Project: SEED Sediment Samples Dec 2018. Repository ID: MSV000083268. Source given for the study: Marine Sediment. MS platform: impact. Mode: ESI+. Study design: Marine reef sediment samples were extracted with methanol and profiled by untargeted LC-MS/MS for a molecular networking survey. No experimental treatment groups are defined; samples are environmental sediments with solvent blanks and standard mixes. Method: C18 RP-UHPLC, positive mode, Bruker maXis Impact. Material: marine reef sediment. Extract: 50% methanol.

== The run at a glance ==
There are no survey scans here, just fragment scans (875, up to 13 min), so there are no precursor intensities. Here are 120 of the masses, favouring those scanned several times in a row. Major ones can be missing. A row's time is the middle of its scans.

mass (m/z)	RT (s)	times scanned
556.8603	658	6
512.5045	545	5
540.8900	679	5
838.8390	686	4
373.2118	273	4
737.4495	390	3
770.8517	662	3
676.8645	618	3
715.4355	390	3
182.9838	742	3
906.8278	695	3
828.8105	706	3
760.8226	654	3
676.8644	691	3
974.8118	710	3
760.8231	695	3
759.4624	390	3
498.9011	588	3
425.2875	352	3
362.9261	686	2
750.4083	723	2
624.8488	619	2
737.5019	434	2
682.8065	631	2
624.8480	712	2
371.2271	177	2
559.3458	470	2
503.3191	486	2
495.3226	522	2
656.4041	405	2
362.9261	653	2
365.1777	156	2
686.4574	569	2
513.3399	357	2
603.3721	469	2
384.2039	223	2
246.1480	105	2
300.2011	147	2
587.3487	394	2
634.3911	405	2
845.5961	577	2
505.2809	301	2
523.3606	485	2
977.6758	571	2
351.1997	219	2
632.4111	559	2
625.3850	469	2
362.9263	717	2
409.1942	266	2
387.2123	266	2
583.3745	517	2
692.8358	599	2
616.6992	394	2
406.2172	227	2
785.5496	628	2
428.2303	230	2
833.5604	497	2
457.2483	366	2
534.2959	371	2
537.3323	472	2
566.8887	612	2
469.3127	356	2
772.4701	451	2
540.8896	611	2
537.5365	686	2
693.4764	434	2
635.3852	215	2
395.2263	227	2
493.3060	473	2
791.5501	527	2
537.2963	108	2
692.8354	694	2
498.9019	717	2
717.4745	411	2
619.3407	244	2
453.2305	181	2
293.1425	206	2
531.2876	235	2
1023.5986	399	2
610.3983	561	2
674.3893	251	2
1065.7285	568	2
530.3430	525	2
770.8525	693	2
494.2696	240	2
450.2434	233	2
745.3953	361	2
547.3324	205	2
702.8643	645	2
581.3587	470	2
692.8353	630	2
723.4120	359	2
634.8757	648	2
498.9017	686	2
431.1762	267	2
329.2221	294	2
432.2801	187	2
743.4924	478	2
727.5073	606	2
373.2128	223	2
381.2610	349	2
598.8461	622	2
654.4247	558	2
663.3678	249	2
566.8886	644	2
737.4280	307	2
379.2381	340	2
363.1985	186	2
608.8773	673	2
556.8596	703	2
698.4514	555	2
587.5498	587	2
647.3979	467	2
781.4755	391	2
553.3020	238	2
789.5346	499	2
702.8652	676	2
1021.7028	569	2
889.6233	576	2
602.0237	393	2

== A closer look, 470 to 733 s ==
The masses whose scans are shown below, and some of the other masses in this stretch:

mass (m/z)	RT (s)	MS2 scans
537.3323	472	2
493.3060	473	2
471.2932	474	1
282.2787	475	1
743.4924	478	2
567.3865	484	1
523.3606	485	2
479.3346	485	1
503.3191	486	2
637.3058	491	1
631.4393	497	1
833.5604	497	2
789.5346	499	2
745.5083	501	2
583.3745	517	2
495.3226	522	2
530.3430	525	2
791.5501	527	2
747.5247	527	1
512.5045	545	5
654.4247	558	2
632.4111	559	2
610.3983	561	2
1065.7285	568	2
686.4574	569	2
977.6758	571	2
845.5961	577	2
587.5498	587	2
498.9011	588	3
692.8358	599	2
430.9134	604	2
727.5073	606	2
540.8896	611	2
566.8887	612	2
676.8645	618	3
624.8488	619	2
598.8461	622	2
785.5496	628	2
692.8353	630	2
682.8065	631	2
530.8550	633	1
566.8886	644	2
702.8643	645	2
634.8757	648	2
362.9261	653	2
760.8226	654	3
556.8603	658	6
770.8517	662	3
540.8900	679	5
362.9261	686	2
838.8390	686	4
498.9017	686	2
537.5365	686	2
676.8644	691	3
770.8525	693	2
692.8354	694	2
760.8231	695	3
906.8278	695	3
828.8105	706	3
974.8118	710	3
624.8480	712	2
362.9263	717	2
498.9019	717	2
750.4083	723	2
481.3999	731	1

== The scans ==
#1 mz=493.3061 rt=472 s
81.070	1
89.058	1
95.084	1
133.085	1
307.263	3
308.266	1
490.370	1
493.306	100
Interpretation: Tentative composition C30H41N2O4+. A better scan would help confirm this.
Assigned peaks:
  81.070 C6H9+
  307.263 C20H35O2+
  493.306 C30H41N2O4+ (precursor)

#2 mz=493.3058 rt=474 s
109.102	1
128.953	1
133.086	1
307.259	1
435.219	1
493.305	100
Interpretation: Tentative composition C30H41N2O4+. A better scan would help confirm this.

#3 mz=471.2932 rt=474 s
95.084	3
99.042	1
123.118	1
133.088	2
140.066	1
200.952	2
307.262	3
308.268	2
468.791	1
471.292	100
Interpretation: Tentative composition C25H43O8+. A better scan would help confirm this.

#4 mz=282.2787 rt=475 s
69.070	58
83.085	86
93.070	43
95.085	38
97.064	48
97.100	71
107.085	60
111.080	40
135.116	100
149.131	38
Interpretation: Tentatively the lipid FA 18:1 amide (C18H35NO, [M+H]+).
Assigned peaks:
  69.070 C5H9+
  83.085 C6H11+
  93.070 C7H9+
  95.085 C7H11+
  97.064 C6H9O+
  97.100 C7H13+
  107.085 C8H11+
  111.080 C7H11O+
  135.116 C10H15+
  149.131 C11H17+

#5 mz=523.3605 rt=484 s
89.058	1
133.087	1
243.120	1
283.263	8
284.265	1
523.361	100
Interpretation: Tentative formulas, best first: C34H51O2S+, score 0.13. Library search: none.

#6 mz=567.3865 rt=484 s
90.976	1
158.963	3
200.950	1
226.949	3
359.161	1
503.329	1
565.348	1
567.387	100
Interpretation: Tentative composition C30H56NaO8+. A better scan would help confirm this.

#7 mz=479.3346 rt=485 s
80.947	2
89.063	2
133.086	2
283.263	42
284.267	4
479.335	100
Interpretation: Tentative formulas, best first: C26H48NaO6+, score 0.11. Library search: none.

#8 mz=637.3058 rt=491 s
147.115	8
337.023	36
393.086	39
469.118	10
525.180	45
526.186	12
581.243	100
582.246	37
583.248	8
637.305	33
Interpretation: Tentative composition C33H51O8P2+.
Chance of each structure for C33H50O8P2 [M+H]+:
  CC(C)(C)c1ccc(OP2(=O)OCC3(CO2)COP(=O)(Oc2ccc(C(C)(C)C)cc2C(C)(C)C)OC3)c(C(C)(C)C)c1, p=0.47
  not listed, p=0.53
Assigned peaks:
  337.023 C11H15O8P2+
  393.086 C15H23O8P2+
  469.118 C21H27O8P2+
  525.180 C25H35O8P2+
  581.243 C29H43O8P2+
  637.305 C33H51O8P2+ (precursor)

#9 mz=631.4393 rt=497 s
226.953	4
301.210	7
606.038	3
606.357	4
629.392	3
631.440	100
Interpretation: Tentative composition C32H64NaO10+. Another ion of the same compound would help confirm this.

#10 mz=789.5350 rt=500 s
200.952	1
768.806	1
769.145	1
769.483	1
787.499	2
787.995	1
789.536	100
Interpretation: Tentative composition C40H78NaO13+. Another ion of the same compound would help confirm this.

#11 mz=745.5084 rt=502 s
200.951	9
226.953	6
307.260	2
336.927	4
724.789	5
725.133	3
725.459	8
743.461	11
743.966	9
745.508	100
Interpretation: Tentative composition C38H74NaO12+. Another ion of the same compound would help confirm this.

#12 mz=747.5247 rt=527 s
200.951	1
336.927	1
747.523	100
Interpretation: Tentative composition C38H76NaO12+. A better scan would help confirm this.
Chance of each structure for C38H76O12 [M+Na]+:
  CCCCCCCCCCCCCCCCCC(=O)OCCOCCOCCOCCOCCOCCOCCOCCOCCOCCO, p=0.26
  not listed, p=0.74

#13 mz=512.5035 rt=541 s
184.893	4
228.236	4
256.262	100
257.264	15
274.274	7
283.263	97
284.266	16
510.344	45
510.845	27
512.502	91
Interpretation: The ion is C32H66NO3+. A better scan would help confirm this.
Assigned peaks:
  256.262 C16H34NO+
  274.274 C16H36NO2+
  283.263 C18H35O2+
  512.502 C32H66NO3+ (precursor)

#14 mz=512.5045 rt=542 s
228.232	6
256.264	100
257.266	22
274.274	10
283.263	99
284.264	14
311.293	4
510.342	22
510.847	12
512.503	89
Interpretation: The ion is C32H66NO3+.
Assigned peaks:
  228.232 C14H30NO+
  256.264 C16H34NO+
  274.274 C16H36NO2+
  283.263 C18H35O2+
  512.503 C32H66NO3+ (precursor)

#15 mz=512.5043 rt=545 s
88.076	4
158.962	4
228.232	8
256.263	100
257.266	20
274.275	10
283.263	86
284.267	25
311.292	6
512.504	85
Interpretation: The ion is C32H66NO3+. A better scan would help confirm this.
Assigned peaks:
  88.076 C4H10NO+
  228.232 C14H30NO+
  256.263 C16H34NO+
  283.263 C18H35O2+
  512.504 C32H66NO3+ (precursor)

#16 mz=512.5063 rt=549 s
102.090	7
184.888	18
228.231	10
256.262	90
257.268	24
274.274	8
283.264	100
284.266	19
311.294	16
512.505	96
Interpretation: Tentative composition C32H66NO3+. A better scan would help confirm this.

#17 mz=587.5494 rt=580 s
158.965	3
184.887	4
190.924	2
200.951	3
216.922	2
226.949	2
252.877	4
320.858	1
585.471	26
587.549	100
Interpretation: Likely inorganic or metal-containing ion.

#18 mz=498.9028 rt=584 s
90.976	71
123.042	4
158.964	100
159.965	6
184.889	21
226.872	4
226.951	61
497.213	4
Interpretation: Likely salt cluster ion.

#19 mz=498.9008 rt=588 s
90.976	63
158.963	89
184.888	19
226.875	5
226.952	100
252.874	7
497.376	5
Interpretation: Likely salt cluster ion.

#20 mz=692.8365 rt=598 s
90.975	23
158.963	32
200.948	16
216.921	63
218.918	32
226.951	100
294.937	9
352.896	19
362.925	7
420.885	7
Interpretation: Likely inorganic or metal-containing ion.

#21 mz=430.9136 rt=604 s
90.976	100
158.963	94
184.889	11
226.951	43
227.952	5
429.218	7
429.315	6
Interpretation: Likely salt cluster ion.

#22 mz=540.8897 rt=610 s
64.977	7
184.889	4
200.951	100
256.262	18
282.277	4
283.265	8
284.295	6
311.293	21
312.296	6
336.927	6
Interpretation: Likely inorganic or metal-containing ion.

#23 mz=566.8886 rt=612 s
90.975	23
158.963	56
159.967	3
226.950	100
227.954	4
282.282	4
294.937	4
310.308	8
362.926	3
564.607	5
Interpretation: Likely salt cluster ion.

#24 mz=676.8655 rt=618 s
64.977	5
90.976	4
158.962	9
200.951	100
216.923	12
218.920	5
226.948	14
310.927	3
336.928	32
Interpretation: Likely inorganic or metal-containing ion.

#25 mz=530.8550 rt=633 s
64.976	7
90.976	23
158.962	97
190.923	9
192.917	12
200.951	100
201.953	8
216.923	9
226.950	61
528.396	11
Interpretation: Likely inorganic or metal-containing ion.

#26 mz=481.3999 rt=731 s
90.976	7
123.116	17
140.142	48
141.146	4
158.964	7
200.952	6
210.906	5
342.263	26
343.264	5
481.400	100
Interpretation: Likely formula C28H52N2O4 ([M+H]+, ion C28H53N2O4+).

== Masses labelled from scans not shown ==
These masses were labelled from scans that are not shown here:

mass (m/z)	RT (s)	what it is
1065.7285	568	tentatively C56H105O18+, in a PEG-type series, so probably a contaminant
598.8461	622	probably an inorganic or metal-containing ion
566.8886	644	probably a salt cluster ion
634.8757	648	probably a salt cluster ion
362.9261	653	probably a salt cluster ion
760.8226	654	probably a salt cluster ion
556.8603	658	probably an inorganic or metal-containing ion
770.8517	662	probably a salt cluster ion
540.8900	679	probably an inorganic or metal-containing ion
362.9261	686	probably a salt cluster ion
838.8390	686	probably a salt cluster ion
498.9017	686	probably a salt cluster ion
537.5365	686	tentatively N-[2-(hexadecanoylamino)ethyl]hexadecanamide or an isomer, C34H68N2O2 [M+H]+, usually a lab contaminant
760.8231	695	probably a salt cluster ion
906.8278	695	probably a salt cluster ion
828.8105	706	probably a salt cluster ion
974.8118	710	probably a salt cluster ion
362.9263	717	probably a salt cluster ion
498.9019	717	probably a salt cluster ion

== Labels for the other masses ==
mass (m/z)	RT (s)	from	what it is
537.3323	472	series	probably an ethoxylated polymer, one of a series with steps of C2H4O
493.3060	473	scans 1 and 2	tentatively C30H41N2O4+
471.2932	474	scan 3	tentatively C25H43O8+, in a PEG-type series, so probably a contaminant
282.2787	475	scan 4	tentatively FA 18:1 amide, C18H35NO [M+H]+, usually a lab contaminant
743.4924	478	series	probably an ethoxylated polymer, one of a series with steps of C2H4O
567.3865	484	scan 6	tentatively C30H56NaO8+
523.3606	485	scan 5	no label
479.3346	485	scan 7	no label
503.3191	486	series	probably an ethoxylated polymer, one of a series with steps of C2H4O
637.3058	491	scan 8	tentatively C33H51O8P2+
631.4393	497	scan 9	tentatively C32H64NaO10+
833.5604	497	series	probably an ethoxylated polymer, one of a series with steps of C2H4O
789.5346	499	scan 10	tentatively C40H78NaO13+, in a PEG-type series, so probably a contaminant
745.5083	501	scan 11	tentatively C38H74NaO12+, in a PEG-type series, so probably a contaminant
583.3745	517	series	probably an ethoxylated polymer, one of a series with steps of C2H4O
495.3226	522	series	probably an ethoxylated polymer, one of a series with steps of C2H4O
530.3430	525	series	probably an ethoxylated polymer, one of a series with steps of C2H4O
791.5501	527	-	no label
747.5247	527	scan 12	tentatively C38H76NaO12+
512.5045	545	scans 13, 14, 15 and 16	probably C32H66NO3+
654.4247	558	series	probably an ethoxylated polymer, one of a series with steps of C2H4O
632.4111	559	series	probably an ethoxylated polymer, one of a series with steps of C2H4O
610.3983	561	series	probably an ethoxylated polymer, one of a series with steps of C2H4O
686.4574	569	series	probably an ethoxylated polymer, one of a series with steps of C2H4O
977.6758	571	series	probably an ethoxylated polymer, one of a series with steps of C2H4O
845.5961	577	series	probably an ethoxylated polymer, one of a series with steps of C2H4O
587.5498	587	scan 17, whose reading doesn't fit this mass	no label
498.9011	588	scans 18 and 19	probably a salt cluster ion
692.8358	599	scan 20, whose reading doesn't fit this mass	no label
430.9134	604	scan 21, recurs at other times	probably a salt cluster ion (perhaps background, or a peak's tail)
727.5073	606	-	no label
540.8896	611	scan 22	probably an inorganic or metal-containing ion
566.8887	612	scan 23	probably a salt cluster ion
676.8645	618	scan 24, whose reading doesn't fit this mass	no label
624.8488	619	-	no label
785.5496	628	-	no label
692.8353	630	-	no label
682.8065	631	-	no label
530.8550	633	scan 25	probably an inorganic or metal-containing ion
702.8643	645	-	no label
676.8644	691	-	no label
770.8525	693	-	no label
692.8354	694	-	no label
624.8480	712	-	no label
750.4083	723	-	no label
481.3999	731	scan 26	probably C28H52N2O4 [M+H]+